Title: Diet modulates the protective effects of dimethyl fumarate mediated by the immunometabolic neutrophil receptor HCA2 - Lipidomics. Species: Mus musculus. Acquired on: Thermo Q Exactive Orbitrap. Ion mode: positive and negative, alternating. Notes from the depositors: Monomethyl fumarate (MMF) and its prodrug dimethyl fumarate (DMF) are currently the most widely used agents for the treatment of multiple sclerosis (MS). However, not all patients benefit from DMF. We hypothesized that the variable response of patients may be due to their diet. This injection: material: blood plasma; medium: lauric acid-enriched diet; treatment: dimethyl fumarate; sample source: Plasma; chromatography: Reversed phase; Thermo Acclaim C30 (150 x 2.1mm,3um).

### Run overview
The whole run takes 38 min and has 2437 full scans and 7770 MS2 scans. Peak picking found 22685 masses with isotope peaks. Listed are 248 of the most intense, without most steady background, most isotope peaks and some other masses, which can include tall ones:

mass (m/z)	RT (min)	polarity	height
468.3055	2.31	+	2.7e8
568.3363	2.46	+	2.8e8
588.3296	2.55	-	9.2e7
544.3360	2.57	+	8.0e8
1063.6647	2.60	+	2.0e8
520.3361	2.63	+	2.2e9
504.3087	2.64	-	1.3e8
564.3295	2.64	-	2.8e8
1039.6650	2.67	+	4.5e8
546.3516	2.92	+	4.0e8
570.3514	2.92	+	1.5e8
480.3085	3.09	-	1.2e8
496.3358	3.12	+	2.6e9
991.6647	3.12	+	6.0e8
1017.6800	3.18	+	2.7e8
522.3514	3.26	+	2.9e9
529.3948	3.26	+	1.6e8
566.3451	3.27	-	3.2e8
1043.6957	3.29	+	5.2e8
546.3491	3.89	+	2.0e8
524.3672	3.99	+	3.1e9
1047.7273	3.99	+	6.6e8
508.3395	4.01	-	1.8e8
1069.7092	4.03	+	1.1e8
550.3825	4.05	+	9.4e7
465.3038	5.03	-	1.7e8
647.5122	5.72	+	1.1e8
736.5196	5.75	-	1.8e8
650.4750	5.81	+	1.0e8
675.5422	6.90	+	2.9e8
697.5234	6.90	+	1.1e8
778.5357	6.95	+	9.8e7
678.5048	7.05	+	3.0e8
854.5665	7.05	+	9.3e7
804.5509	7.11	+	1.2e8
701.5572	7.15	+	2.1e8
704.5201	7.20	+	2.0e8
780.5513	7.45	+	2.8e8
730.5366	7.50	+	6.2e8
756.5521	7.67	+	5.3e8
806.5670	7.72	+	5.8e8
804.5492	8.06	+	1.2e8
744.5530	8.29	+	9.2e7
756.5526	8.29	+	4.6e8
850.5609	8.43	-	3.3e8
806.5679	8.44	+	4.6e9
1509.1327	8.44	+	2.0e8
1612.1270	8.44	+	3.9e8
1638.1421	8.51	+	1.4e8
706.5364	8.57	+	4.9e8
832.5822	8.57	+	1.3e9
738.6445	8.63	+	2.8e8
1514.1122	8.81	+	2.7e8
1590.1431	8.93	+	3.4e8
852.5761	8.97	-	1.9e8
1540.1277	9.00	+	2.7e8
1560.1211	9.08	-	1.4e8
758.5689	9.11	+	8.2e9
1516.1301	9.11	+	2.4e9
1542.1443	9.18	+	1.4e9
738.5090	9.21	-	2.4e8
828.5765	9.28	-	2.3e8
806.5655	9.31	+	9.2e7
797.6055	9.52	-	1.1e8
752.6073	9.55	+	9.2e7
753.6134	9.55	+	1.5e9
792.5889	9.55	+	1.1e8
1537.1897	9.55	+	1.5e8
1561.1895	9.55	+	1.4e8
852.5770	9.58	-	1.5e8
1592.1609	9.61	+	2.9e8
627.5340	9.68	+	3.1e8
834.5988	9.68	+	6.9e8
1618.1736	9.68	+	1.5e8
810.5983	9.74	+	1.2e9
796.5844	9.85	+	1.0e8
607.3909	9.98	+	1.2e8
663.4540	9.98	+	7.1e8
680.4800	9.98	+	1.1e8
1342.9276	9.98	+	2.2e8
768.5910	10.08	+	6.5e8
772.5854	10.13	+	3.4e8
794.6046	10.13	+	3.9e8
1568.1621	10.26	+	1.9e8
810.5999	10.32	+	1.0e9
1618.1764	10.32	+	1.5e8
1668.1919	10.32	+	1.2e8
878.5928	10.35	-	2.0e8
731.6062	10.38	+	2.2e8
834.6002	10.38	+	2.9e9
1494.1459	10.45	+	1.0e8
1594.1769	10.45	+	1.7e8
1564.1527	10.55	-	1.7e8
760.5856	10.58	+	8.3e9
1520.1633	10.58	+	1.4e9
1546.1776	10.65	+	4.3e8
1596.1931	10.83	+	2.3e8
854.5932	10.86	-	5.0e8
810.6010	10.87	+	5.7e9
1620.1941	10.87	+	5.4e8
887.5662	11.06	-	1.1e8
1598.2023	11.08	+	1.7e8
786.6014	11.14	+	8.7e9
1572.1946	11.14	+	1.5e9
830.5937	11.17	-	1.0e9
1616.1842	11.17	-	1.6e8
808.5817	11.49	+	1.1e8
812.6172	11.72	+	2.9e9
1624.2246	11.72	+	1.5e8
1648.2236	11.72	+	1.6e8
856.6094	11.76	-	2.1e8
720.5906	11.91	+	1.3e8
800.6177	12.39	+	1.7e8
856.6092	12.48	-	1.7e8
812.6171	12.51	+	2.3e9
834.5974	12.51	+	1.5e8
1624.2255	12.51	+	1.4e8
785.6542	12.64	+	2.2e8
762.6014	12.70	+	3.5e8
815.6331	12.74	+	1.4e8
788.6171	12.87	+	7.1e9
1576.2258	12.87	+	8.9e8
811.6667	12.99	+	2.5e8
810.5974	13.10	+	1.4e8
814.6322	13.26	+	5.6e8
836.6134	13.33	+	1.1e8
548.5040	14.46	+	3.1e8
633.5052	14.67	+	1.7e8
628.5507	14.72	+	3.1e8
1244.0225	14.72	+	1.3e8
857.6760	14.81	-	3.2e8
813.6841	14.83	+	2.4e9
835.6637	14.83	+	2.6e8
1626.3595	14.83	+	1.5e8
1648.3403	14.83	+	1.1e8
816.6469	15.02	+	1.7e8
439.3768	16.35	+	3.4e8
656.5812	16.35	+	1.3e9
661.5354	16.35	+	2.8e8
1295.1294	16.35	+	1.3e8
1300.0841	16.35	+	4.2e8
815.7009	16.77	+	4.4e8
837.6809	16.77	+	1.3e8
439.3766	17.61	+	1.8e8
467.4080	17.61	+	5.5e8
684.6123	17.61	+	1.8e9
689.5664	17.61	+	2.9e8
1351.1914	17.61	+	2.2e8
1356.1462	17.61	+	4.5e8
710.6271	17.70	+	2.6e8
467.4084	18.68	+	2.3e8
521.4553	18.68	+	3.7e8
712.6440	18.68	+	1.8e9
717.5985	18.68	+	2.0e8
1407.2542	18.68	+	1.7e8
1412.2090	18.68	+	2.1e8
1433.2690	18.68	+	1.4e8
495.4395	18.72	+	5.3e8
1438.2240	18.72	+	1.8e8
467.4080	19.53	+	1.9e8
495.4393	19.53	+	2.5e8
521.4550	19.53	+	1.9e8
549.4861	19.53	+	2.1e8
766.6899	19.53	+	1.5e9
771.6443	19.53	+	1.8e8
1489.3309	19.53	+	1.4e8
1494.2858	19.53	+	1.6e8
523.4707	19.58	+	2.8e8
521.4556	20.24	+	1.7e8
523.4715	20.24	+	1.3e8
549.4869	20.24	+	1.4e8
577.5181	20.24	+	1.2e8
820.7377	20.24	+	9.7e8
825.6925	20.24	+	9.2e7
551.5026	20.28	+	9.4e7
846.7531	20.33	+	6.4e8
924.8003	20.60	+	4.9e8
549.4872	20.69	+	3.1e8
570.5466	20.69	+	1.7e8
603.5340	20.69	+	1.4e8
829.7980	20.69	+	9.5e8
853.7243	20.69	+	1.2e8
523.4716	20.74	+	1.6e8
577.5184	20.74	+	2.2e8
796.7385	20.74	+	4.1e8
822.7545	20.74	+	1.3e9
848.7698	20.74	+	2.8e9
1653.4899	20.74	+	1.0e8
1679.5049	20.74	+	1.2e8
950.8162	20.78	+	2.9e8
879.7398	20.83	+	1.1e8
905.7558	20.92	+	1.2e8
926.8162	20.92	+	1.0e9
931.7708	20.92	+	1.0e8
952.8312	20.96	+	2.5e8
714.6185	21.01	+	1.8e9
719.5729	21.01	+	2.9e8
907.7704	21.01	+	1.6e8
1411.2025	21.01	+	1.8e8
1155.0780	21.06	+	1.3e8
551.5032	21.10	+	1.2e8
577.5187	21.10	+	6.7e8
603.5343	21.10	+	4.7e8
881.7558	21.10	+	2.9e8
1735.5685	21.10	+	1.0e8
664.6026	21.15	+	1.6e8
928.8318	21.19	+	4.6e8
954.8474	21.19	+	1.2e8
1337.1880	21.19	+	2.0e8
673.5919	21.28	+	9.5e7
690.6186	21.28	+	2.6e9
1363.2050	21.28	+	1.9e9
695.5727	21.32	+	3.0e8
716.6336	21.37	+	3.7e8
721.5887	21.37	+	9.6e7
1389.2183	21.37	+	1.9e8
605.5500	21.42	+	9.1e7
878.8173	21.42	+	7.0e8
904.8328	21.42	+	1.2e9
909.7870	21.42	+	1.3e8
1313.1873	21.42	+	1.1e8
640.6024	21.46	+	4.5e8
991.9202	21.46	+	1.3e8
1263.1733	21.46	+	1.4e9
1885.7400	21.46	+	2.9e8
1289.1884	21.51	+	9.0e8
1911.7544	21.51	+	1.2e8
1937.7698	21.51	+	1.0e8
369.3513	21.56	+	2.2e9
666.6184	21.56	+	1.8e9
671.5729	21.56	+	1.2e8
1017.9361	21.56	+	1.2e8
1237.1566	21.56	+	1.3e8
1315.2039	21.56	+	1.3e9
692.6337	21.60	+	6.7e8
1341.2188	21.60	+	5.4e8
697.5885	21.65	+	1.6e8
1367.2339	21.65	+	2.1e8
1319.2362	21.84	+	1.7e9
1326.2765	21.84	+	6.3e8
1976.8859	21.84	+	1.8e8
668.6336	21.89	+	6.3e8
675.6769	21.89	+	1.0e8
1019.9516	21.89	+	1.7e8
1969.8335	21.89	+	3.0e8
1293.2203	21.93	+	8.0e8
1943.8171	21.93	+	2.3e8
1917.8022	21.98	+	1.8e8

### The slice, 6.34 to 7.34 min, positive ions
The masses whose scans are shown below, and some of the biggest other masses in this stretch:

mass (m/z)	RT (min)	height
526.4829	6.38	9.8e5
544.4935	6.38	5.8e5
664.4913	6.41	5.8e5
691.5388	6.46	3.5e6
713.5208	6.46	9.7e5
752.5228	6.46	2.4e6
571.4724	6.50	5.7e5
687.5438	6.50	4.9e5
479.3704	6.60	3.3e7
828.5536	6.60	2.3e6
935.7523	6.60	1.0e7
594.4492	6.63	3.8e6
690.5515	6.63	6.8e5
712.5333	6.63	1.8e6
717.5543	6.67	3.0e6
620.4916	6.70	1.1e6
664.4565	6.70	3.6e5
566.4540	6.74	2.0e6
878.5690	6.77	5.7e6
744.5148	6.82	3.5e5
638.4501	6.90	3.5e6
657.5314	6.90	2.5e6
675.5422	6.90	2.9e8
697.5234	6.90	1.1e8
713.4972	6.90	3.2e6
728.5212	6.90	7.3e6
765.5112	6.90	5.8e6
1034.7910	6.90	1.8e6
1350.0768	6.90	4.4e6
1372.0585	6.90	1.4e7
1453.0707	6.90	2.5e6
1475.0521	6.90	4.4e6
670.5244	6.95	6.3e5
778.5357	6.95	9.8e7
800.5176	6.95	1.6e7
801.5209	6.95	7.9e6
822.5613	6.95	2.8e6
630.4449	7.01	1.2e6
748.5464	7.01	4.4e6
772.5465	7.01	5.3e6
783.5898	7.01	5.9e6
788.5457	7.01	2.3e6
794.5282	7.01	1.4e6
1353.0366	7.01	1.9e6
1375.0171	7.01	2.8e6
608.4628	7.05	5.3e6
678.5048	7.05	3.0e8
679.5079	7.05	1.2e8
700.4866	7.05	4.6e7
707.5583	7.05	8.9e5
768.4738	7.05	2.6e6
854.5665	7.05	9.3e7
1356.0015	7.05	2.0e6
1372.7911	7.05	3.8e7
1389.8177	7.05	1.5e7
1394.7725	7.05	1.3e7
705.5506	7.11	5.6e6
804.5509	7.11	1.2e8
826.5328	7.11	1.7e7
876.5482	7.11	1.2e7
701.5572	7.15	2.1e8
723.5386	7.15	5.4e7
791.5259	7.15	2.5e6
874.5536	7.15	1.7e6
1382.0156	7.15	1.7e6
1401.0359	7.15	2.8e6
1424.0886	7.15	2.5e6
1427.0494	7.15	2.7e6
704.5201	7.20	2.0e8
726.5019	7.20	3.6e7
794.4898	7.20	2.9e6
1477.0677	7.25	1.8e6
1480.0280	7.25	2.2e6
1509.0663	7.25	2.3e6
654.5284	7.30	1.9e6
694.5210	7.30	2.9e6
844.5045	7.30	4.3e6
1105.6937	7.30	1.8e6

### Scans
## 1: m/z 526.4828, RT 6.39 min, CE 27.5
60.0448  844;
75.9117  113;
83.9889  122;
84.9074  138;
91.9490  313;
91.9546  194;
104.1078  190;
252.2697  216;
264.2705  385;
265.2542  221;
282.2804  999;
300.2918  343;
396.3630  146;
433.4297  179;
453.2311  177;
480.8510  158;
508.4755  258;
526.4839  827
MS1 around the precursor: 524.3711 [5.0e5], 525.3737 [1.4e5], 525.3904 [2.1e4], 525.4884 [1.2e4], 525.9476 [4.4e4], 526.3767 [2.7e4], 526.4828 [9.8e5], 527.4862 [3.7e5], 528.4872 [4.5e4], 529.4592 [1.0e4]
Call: The ion is C32H64NO4+.
Assigned peaks:
- 526.4839 = precursor
- 508.4755 = C32H62NO3+
- 300.2918 = C18H38NO2+
- 282.2804 = C18H36NO+
- 265.2542 = C18H33O+
- 264.2705 = C18H34N+
- 252.2697 = C17H34N+
- 104.1078 = C5H14NO+
- 60.0448 = C2H6NO+

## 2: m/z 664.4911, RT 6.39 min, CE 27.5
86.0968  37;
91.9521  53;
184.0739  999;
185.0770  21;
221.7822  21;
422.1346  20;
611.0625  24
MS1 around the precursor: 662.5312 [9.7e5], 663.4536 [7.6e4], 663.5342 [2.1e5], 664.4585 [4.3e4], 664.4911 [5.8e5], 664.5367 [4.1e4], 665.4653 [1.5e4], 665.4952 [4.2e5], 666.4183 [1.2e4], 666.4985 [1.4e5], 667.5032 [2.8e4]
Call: Fragments are those of a phosphatidylcholine. Mass fits PC 27:0, C35H70NO8P, as [M+H]+.
Assigned peaks:
- 184.0739 = C5H15NO4P+

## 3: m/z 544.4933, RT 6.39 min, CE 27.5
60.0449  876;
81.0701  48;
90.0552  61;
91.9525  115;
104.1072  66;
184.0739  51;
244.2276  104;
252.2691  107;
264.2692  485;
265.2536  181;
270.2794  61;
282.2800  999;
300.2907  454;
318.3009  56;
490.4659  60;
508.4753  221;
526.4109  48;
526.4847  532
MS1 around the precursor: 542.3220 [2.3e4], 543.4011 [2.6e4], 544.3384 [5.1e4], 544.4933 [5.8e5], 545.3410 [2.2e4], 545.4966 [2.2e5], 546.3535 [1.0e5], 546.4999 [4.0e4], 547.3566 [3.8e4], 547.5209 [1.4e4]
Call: A weak lead: Cer 32:0;O4, C32H65NO5, [M+H]+.
Assigned peaks:
- 526.4847 = C32H64NO4+
- 508.4753 = C32H62NO3+
- 490.4659 = C32H60NO2+
- 318.3009 = C18H40NO3+
- 300.2907 = C18H38NO2+
- 282.2800 = C18H36NO+
- 270.2794 = C17H36NO+
- 265.2536 = C18H33O+
- 264.2692 = C18H34N+
- 252.2691 = C17H34N+
- 244.2276 = C14H30NO2+
- 104.1072 = C5H14NO+
- 90.0552 = C3H8NO2+
- 81.0701 = C6H9+
- 60.0449 = C2H6NO+

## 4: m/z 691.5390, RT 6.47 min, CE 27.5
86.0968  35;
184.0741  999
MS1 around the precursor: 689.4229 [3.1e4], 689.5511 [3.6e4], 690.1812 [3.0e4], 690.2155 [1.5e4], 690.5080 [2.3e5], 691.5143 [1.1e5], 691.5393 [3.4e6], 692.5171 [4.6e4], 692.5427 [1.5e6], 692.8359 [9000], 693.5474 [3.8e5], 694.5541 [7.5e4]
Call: Likely the lipid SM 32:1;O3 (C37H75N2O7P, [M+H]+). A better scan would help confirm this.
Assigned peaks:
- 184.0741 = C5H15NO4P+

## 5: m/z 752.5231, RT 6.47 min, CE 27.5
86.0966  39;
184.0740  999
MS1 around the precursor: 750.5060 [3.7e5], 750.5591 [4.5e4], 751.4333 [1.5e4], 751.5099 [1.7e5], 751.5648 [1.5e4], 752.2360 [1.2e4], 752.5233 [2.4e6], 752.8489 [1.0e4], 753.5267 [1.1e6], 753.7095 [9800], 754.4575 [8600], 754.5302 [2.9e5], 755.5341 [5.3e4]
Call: [M+H]+ of PC 34:5, C42H74NO8P.
Assigned peaks:
- 184.0740 = C5H15NO4P+

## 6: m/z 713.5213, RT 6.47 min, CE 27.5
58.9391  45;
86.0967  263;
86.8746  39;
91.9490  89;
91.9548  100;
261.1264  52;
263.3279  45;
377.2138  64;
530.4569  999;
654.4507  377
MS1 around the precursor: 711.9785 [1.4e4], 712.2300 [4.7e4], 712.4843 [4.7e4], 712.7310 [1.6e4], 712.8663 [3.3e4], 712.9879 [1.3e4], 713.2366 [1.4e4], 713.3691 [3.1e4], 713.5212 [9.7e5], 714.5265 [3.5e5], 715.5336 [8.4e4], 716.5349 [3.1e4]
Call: Appears at about the same time as scan 4, and the two masses fit one molecule, C37H75N2O7P, as [M+H]+ there and [M+Na]+ here. [M+Na]+ of SM 32:1;O3, C37H75N2O7P.
Assigned peaks:
- 654.4507 = C34H66NNaO7P+
- 86.0967 = C5H12N+

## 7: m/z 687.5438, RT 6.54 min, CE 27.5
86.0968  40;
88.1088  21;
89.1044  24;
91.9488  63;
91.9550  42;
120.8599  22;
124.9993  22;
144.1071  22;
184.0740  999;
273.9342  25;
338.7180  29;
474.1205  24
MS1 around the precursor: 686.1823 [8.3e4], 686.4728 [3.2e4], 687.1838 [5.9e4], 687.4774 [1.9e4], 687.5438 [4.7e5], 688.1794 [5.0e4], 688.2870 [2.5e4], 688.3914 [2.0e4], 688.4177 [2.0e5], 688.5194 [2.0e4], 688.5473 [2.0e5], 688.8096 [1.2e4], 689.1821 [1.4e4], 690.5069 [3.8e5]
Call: SM 33:2;O2, C38H75N2O6P, [M+H]+; sphingomyelin by its class-specific fragments. Only the total of carbons and double bonds is known.
Assigned peaks:
- 184.0740 = C5H15NO4P+
- 86.0968 = C5H12N+

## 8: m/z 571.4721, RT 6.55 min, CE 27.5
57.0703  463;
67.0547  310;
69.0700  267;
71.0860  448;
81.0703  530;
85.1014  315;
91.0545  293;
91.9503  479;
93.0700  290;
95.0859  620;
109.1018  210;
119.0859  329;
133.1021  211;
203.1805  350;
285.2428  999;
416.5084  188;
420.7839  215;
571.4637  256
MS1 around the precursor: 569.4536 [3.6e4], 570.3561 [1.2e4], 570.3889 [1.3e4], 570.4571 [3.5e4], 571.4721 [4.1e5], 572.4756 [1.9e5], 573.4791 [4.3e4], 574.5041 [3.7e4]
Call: Low-mass fragments fit 133.1021 C10H13+, 109.1018 C8H13+, 95.0859 C7H11+, 85.1014 C6H13+, 81.0703 C6H9+, 71.0860 C5H11+, 69.0700 C5H9+, 67.0547 C5H7+, 57.0703 C4H9+. Tentative formulas, best first: C37H63O4+ 0.35. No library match.

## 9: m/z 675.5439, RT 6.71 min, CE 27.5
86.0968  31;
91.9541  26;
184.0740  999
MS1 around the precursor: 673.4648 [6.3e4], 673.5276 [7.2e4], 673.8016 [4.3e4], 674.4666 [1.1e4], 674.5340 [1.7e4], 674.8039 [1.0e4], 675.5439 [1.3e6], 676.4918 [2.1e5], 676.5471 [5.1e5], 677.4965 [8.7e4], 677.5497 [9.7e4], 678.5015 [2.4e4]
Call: sphingomyelin; SM 32:1;O2; C37H75N2O6P; [M+H]+. Only the total of carbons and double bonds is known.
Assigned peaks:
- 184.0740 = C5H15NO4P+

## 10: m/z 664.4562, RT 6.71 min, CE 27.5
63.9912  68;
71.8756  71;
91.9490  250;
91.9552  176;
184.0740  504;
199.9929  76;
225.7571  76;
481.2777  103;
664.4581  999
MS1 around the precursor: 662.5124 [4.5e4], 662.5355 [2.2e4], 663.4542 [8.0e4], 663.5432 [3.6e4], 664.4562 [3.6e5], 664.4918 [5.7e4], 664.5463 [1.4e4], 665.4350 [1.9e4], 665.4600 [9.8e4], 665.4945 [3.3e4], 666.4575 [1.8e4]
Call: Ion formula probably C34H67NO9P+.

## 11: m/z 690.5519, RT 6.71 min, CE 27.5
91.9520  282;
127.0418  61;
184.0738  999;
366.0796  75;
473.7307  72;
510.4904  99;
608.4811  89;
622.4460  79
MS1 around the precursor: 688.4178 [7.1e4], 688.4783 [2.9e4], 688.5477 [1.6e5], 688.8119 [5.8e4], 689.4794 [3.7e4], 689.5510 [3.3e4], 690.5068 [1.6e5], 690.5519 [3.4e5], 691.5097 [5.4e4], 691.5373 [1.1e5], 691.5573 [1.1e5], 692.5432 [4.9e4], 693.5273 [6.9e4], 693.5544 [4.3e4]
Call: Ion formula probably C37H77N3O6P+.

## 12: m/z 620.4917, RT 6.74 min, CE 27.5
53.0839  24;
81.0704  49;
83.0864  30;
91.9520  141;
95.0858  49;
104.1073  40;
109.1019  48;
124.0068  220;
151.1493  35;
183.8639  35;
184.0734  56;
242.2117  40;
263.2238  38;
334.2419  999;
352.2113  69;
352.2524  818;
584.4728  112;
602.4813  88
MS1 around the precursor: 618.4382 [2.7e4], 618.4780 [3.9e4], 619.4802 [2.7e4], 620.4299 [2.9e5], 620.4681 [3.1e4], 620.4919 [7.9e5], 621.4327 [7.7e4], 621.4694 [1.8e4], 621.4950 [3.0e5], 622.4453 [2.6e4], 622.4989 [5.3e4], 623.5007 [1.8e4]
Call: [M+H]+ of C34H69NO6S; a weak lead is Sulfobacin A, CC(C)CCCCCCCCCCCC(O)CC(=O)NC(CS(=O)(=O)O)C(O)CCCCCCCCCCCC(C)C or something close to it.
Assigned peaks:
- 602.4813 = C34H68NO5S+
- 584.4728 = C34H66NO4S+
- 352.2524 = C17H38NO4S+
- 242.2117 = C14H28NO2+
- 124.0068 = C2H6NO3S+
- 109.1019 = C8H13+
- 104.1073 = C5H14NO+
- 95.0858 = C7H11+
- 81.0704 = C6H9+

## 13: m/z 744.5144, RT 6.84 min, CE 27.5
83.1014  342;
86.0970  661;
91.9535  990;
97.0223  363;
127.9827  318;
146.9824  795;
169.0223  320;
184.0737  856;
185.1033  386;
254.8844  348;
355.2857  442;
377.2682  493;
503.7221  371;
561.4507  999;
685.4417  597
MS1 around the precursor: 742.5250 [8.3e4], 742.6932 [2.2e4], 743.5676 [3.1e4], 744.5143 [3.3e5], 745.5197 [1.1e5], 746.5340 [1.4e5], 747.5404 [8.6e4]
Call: A weak lead: PC 30:0;O, C38H76NO9P, [M+Na]+. Another ion of the same compound would help confirm this.
Assigned peaks:
- 685.4417 = C35H67NaO9P+
- 146.9824 = C2H5NaO4P+
- 86.0970 = C5H12N+

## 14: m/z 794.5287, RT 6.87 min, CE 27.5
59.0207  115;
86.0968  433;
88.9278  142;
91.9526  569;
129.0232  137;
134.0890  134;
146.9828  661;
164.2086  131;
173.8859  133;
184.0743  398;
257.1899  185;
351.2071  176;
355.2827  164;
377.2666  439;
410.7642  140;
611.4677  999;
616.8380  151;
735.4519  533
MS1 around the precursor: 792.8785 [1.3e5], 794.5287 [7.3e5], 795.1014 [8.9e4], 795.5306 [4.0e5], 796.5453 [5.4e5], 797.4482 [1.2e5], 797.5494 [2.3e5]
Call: A weak lead: PC 34:3;O, C42H78NO9P, [M+Na]+.
Assigned peaks:
- 146.9828 = C2H5NaO4P+
- 86.0968 = C5H12N+

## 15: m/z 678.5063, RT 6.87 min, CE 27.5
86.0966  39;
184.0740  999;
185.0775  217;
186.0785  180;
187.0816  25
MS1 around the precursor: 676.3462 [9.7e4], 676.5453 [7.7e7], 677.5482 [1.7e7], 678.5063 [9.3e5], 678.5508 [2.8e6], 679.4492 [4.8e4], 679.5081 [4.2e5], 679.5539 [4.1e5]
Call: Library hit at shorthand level: PC 28:0 | C36H72NO8P | [M+H]+. Only the total of carbons and double bonds is known.
Assigned peaks:
- 184.0740 = C5H15NO4P+
- 86.0966 = C5H12N+

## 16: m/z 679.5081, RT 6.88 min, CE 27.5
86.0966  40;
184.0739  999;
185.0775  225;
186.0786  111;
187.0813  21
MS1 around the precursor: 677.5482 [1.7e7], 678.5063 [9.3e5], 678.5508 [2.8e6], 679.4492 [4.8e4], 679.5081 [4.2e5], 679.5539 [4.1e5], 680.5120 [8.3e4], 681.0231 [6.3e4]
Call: Likely the lipid PC 28:0 (C36H72NO8P, [M+H]+). What was isolated is the M+1 isotope of that ion. The spectrum may be mixed.

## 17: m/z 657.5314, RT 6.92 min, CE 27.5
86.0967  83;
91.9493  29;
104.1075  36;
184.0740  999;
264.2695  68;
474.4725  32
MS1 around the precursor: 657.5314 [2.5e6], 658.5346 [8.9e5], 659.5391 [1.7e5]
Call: Ion C37H74N2O5P+, likely [M+H-H2O]+ of C37H75N2O6P; structure open.
Assigned peaks:
- 264.2695 = C18H34N+
- 184.0740 = C5H15NO4P+
- 86.0967 = C5H12N+

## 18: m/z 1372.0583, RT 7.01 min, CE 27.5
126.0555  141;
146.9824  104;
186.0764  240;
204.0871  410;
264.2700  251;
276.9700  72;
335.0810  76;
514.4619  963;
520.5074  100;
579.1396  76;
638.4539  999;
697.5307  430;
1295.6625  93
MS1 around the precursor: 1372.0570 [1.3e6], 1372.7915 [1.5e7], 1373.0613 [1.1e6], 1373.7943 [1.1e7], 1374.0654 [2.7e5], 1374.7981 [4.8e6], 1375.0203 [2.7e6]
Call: This mass peaks at the same time as that of scan 9, and together they fit one molecule, C37H75N2O6P, as [M+H]+ there and [2M+Na]+ here. The ion is then C74H150N4NaO12P2+.
Assigned peaks:
- 264.2700 = C18H34N+
- 126.0555 = C6H8NO2+

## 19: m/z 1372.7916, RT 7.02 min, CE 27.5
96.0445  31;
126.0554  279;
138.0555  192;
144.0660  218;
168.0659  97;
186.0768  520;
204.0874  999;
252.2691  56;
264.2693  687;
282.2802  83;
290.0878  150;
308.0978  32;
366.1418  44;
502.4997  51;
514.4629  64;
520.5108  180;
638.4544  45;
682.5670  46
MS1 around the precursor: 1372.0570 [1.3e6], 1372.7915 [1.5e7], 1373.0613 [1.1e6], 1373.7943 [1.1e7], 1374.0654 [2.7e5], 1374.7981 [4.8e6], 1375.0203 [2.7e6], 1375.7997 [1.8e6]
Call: [M+H]+ of C65H117N3O27; a weak lead is CCCCCCCCCCCCCC=CC(O)C(COC1OC(CO)C(OC2OC(CO)C(OC3OC(CO)C(O)C(O)C3NC(C)=O)C(OC3(C(=O)O)CC(O)C(NC(=O)CO)C(C(O)C(O)CO)O3)C2O)C(O)C1O)NC(=O)CCCCCCCCCCCCCCC or something close to it.
Possible structures for C65H117N3O27 [M+H]+ (probability):
- CCCCCCCCCCCCCC=CC(O)C(COC1OC(CO)C(OC2OC(CO)C(OC3OC(CO)C(O)C(O)C3NC(C)=O)C(OC3(C(=O)O)CC(O)C(NC(=O)CO)C(C(O)C(O)CO)O3)C2O)C(O)C1O)NC(=O)CCCCCCCCCCCCCCC 0.38
- none of these 0.62
Assigned peaks:
- 366.1418 = C14H24NO10+
- 290.0878 = C11H16NO8+
- 282.2802 = C18H36NO+
- 264.2693 = C18H34N+
- 252.2691 = C17H34N+
- 204.0874 = C8H14NO5+
- 186.0768 = C8H12NO4+
- 168.0659 = C8H10NO3+
- 144.0660 = C6H10NO3+
- 138.0555 = C7H8NO2+
- 126.0554 = C6H8NO2+

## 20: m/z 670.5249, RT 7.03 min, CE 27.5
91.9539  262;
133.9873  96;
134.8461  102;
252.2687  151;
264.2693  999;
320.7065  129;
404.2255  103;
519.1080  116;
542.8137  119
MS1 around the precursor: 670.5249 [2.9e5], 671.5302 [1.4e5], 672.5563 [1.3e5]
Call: hexosylceramide; HexCer 18:1;O2/14:1; C38H71NO8; [M+H]+.
Assigned peaks:
- 404.2255 = C19H34NO8+
- 264.2693 = C18H34N+
- 252.2687 = C17H34N+

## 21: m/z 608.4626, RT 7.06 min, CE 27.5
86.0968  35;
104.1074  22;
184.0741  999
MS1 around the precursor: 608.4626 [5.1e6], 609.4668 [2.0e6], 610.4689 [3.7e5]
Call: Level 3: LPC 24:0 | C32H66NO7P | [M+H]+. The spectrum gives chain length, not branching or attachment site.
Assigned peaks:
- 184.0741 = C5H15NO4P+

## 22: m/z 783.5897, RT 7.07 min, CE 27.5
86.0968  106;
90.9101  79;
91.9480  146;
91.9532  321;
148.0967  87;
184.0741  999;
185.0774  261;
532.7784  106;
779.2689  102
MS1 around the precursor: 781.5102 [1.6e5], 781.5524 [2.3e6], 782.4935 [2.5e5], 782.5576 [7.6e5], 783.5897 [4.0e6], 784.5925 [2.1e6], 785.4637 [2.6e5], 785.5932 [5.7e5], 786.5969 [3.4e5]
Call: Low-mass fragments fit 148.0967 C6H14NO3+, 86.0968 C5H12N+. No formula scored well. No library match.

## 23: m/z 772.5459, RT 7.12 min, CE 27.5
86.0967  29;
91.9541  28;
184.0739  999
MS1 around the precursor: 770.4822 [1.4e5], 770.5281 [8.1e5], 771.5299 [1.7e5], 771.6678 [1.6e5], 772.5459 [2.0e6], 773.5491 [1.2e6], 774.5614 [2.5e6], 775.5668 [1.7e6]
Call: This mass peaks at the same time as that of scan 14, and the two masses fit one molecule, C42H78NO9P, as [M+Na]+ there and [M+H]+ here. Likely the lipid PC 34:3;O (C42H78NO9P, [M+H]+).
Assigned peaks:
- 184.0739 = C5H15NO4P+

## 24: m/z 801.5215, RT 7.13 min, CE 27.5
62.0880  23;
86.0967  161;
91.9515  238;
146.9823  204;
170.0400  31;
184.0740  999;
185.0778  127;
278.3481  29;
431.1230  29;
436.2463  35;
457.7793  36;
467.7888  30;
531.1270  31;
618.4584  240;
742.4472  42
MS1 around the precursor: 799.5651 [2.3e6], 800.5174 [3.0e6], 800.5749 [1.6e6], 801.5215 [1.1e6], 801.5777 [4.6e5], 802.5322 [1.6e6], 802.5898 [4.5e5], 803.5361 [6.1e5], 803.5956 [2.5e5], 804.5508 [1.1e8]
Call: A weak lead: PC 38:9, C46H74NO8P, [M+H]+. What was isolated is the M+1 isotope of that ion.

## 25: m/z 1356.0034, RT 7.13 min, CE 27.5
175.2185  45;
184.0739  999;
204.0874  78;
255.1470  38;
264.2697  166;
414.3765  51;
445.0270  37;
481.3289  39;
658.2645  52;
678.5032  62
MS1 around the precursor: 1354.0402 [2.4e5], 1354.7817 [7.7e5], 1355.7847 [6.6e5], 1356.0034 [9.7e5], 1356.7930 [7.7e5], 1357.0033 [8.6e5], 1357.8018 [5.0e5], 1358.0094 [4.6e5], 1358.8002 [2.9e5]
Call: This mass peaks at the same time as that of scan 15, and together they fit one molecule, C36H72NO8P, as [M+H]+ there and [2M+H]+ here. A weak lead: PC 28:0, C36H72NO8P, [2M+H]+. Another ion of the same compound would help confirm this.
Assigned peaks:
- 414.3765 = C28H48NO+
- 264.2697 = C18H34N+
- 204.0874 = C8H14NO5+
- 184.0739 = C5H15NO4P+

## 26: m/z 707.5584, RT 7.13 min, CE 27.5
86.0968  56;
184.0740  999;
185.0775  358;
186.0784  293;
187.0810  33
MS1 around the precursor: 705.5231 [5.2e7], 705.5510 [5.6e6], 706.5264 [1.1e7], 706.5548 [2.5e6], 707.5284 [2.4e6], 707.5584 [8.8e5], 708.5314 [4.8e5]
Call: A weak lead: SM 33:1;O3, C38H77N2O7P, [M+H]+. What was isolated is the M+2 isotope of that ion. The spectrum may be mixed.

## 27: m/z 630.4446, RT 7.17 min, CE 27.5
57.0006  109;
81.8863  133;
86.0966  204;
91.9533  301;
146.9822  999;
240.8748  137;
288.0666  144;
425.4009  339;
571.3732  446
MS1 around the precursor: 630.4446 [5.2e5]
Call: Comes out with scan 21, and the two masses fit one molecule, C32H66NO7P, as [M+H]+ there and [M+Na]+ here. The ion is then C32H66NNaO7P+.
Assigned peaks:
- 571.3732 = C29H57NaO7P+
- 425.4009 = C27H53O3+
- 146.9822 = C2H5NaO4P+
- 86.0966 = C5H12N+

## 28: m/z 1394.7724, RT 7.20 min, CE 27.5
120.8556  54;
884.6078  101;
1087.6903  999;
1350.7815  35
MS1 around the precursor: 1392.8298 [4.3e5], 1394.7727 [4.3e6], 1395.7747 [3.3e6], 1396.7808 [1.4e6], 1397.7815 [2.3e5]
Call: Appears at about the same time as scan 19, and together they fit one molecule, C65H117N3O27, as [M+H]+ there and [M+Na]+ here. [M+Na]+ of C65H117N3O27; a weak lead is CCCCCCCCCCCCCC=CC(O)C(COC1OC(CO)C(OC2OC(CO)C(OC3OC(CO)C(O)C(O)C3NC(C)=O)C(OC3(C(=O)O)CC(O)C(NC(=O)CO)C(C(O)C(O)CO)O3)C2O)C(O)C1O)NC(=O)CCCCCCCCCCCCCCC or something close to it.
Possible structures for C65H117N3O27 [M+Na]+ (probability):
- CCCCCCCCCCCCCC=CC(O)C(COC1OC(CO)C(OC2OC(CO)C(OC3OC(CO)C(O)C(O)C3NC(C)=O)C(OC3(C(=O)O)CC(O)C(NC(=O)CO)C(C(O)C(O)CO)O3)C2O)C(O)C1O)NC(=O)CCCCCCCCCCCCCCC 0.30
- none of these 0.70

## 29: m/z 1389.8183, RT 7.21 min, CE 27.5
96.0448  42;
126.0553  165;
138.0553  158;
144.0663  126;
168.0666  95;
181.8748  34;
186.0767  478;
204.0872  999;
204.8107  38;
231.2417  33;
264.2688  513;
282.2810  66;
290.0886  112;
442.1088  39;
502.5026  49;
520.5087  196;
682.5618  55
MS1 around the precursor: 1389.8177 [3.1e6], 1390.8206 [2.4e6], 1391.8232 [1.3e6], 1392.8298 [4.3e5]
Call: Comes out with scan 19, and the two masses fit one molecule, C65H117N3O27, as [M+H]+ there and [M+NH4]+ here. [M+NH4]+ of C65H117N3O27; a weak lead is CCCCCCCCCCCCCC=CC(O)C(COC1OC(CO)C(OC2OC(CO)C(OC3OC(CO)C(O)C(O)C3NC(C)=O)C(OC3(C(=O)O)CC(O)C(NC(=O)CO)C(C(O)C(O)CO)O3)C2O)C(O)C1O)NC(=O)CCCCCCCCCCCCCCC or something close to it.
Possible structures for C65H117N3O27 [M+NH4]+ (probability):
- CCCCCCCCCCCCCC=CC(O)C(COC1OC(CO)C(OC2OC(CO)C(OC3OC(CO)C(O)C(O)C3NC(C)=O)C(OC3(C(=O)O)CC(O)C(NC(=O)CO)C(C(O)C(O)CO)O3)C2O)C(O)C1O)NC(=O)CCCCCCCCCCCCCCC 0.17
- none of these 0.83
Assigned peaks:
- 502.5026 = C34H64NO+
- 290.0886 = C11H16NO8+
- 282.2810 = C18H36NO+
- 264.2688 = C18H34N+
- 204.0872 = C8H14NO5+
- 186.0767 = C8H12NO4+
- 168.0666 = C8H10NO3+
- 144.0663 = C6H10NO3+
- 138.0553 = C7H8NO2+
- 126.0553 = C6H8NO2+
- 96.0448 = C5H6NO+

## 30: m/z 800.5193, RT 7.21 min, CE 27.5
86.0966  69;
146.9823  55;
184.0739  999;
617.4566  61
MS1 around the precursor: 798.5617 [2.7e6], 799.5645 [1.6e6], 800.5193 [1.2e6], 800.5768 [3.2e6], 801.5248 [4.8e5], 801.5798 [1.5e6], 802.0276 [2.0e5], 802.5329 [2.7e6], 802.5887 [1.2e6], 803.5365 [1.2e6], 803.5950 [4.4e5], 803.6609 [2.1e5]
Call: Ion formula probably C44H76NNaO8P+. Class: Glycerophospholipids. The spectrum may be mixed.
Assigned peaks:
- 146.9823 = C2H5NaO4P+
- 86.0966 = C5H12N+

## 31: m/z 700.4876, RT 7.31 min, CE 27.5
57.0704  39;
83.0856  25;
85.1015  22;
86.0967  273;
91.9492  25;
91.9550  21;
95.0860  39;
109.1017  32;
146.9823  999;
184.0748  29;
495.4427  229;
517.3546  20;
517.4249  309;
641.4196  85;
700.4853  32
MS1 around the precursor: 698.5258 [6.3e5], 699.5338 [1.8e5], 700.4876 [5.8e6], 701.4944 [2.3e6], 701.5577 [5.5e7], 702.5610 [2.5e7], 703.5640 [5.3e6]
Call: This mass peaks at the same time as that of scan 15, and the two masses fit one molecule, C36H72NO8P, as [M+H]+ there and [M+Na]+ here. [M+Na]+ of PC 28:0, C36H72NO8P.
Assigned peaks:
- 700.4853 = precursor
- 641.4196 = C33H63NaO8P+
- 146.9823 = C2H5NaO4P+
- 86.0967 = C5H12N+

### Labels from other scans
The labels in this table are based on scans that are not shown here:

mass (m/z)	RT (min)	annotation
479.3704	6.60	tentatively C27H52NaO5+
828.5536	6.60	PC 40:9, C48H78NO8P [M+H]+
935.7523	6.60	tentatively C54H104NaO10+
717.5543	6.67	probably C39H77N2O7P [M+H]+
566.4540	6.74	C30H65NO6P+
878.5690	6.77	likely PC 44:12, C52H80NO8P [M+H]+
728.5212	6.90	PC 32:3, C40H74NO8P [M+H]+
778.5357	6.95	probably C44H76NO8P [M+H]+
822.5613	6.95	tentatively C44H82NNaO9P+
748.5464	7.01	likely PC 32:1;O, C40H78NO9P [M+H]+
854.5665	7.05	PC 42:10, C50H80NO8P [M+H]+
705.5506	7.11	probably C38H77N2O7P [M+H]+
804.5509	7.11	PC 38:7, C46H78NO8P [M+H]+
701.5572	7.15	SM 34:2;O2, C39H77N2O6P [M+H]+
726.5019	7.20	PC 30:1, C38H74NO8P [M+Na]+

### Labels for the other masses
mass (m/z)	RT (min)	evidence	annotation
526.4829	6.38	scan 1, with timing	probably [M+H-H2O]+ of the molecule that gives 544.4935 (tentatively Cer 32:0;O4)
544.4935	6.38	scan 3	tentatively Cer 32:0;O4, C32H65NO5 [M+H]+
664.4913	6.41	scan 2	PC 27:0, C35H70NO8P [M+H]+
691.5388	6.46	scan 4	likely SM 32:1;O3, C37H75N2O7P [M+H]+
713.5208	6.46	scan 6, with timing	probably [M+Na]+ of the molecule that gives 691.5388 (likely SM 32:1;O3)
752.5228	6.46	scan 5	PC 34:5, C42H74NO8P [M+H]+
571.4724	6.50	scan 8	unassigned
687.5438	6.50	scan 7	SM 33:2;O2, C38H75N2O6P [M+H]+
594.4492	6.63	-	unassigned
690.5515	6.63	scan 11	tentatively C37H77N3O6P+
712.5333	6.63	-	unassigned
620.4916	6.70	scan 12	tentatively Sulfobacin A or an isomer, C34H69NO6S [M+H]+
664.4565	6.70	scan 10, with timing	tentatively C34H67NO9P+, though it may just be [M+2Na-H]+ of the molecule that gives 620.4916 (tentatively Sulfobacin A or an isomer)
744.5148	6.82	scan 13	tentatively PC 30:0;O, C38H76NO9P [M+Na]+
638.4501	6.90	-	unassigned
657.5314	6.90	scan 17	probably C37H75N2O6P [M+H-H2O]+
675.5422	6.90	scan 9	SM 32:1;O2, C37H75N2O6P [M+H]+
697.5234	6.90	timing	probably [M+Na]+ of the molecule that gives 675.5422 (SM 32:1;O2)
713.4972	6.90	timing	probably [M+K]+ of the molecule that gives 675.5422 (SM 32:1;O2)
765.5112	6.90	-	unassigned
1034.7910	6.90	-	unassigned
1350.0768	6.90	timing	probably [2M+H]+ of the molecule that gives 675.5422 (SM 32:1;O2)
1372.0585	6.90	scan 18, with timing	probably [2M+Na]+ of the molecule that gives 675.5422 (SM 32:1;O2)
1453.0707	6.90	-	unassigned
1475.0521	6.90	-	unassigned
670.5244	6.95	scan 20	HexCer 18:1;O2/14:1, C38H71NO8 [M+H]+
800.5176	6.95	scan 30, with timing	probably [M+Na]+ of the molecule that gives 778.5357 (C44H76NO8P)
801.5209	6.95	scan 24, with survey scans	probably an isotope peak of 800.5176
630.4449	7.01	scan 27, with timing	probably [M+Na]+ of the molecule that gives 608.4628 (LPC 24:0)
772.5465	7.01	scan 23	likely PC 34:3;O, C42H78NO9P [M+H]+
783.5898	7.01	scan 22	unassigned
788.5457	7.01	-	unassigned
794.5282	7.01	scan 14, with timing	probably [M+Na]+ of the molecule that gives 772.5465 (likely PC 34:3;O)
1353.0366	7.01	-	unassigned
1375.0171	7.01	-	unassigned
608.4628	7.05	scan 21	LPC 24:0, C32H66NO7P [M+H]+
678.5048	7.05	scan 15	putatively PC 28:0, C36H72NO8P [M+H]+
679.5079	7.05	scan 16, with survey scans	probably an isotope peak of 678.5048
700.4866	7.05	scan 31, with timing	probably [M+Na]+ of the molecule that gives 678.5048 (putatively PC 28:0)
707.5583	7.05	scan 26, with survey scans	probably an isotope peak of 705.5506
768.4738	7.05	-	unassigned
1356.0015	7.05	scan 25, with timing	probably [2M+H]+ of the molecule that gives 678.5048 (putatively PC 28:0)
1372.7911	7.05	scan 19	tentatively CCCCCCCCCCCCCC=CC(O)C(COC1OC(CO)C(OC2OC(CO)C(OC3OC(CO)C(O)C(O)C3NC(C)=O)C(OC3(C(=O)O)CC(O)C(NC(=O)CO)C(C(O)C(O)CO)O3)C2O)C(O)C1O)NC(=O)CCCCCCCCCCCCCCC or an isomer, C65H117N3O27 [M+H]+
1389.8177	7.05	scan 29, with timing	probably [M+NH4]+ of the molecule that gives 1372.7911 (C65H117N3O27)
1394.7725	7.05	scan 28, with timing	probably [M+Na]+ of the molecule that gives 1372.7911 (C65H117N3O27)
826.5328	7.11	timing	probably [M+Na]+ of the molecule that gives 804.5509 (PC 38:7)
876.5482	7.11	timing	probably [M+Na]+ of the molecule that gives 854.5665 (PC 42:10)
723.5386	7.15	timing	probably [M+Na]+ of the molecule that gives 701.5572 (SM 34:2;O2)
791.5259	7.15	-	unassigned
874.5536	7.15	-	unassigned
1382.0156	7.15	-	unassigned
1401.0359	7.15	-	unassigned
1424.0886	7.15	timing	probably [2M+Na]+ of the molecule that gives 701.5572 (SM 34:2;O2)
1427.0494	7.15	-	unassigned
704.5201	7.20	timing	probably [M+H]+ of the molecule that gives 726.5019 (PC 30:1)
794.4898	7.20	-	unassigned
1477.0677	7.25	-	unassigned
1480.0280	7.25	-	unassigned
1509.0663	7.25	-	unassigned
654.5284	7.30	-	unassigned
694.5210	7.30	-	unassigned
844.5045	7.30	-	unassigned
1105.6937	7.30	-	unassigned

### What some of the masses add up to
- At 6.38 min, 2 masses probably come from one molecule, tentatively Cer 32:0;O4 (C32H65NO5): 544.4935 [M+H]+ and 526.4829 [M+H-H2O]+.
- At 6.46 min, 2 masses probably come from one molecule, likely SM 32:1;O3 (C37H75N2O7P): 691.5388 [M+H]+ and 713.5208 [M+Na]+.
- At 6.90 min, 5 masses probably come from one molecule, SM 32:1;O2 (C37H75N2O6P): 675.5422 [M+H]+, 697.5234 [M+Na]+, 713.4972 [M+K]+, 1350.0768 [2M+H]+ and 1372.0585 [2M+Na]+.
- At 6.95 min, 2 masses probably come from one molecule, C44H76NO8P: 778.5357 [M+H]+ and 800.5176 [M+Na]+.
- At 7.01 min, 2 masses probably come from one molecule, likely PC 34:3;O (C42H78NO9P): 772.5465 [M+H]+ and 794.5282 [M+Na]+.
- At 7.05 min, 3 masses probably come from one molecule, putatively PC 28:0 (C36H72NO8P): 678.5048 [M+H]+, 700.4866 [M+Na]+ and 1356.0015 [2M+H]+.
- At 7.05 min, 2 masses probably come from one molecule, LPC 24:0 (C32H66NO7P): 608.4628 [M+H]+ and 630.4449 [M+Na]+.
- At 7.05 min, 2 masses probably come from one molecule, PC 42:10 (C50H80NO8P): 854.5665 [M+H]+ and 876.5482 [M+Na]+.
- At 7.05 min, 3 masses probably come from one molecule, tentatively CCCCCCCCCCCCCC=CC(O)C(COC1OC(CO)C(OC2OC(CO)C(OC3OC(CO)C(O)C(O)C3NC(C)=O)C(OC3(C(=O)O)CC(O)C(NC(=O)CO)C(C(O)C(O)CO)O3)C2O)C(O)C1O)NC(=O)CCCCCCCCCCCCCCC or an isomer (C65H117N3O27): 1372.7911 [M+H]+, 1394.7725 [M+Na]+ and 1389.8177 [M+NH4]+.
- At 7.11 min, 2 masses probably come from one molecule, PC 38:7 (C46H78NO8P): 804.5509 [M+H]+ and 826.5328 [M+Na]+.
- At 7.15 min, 3 masses probably come from one molecule, SM 34:2;O2 (C39H77N2O6P): 701.5572 [M+H]+, 723.5386 [M+Na]+ and 1424.0886 [2M+Na]+.
- At 7.20 min, 2 masses probably come from one molecule, PC 30:1 (C38H74NO8P): 726.5019 [M+Na]+ and 704.5201 [M+H]+.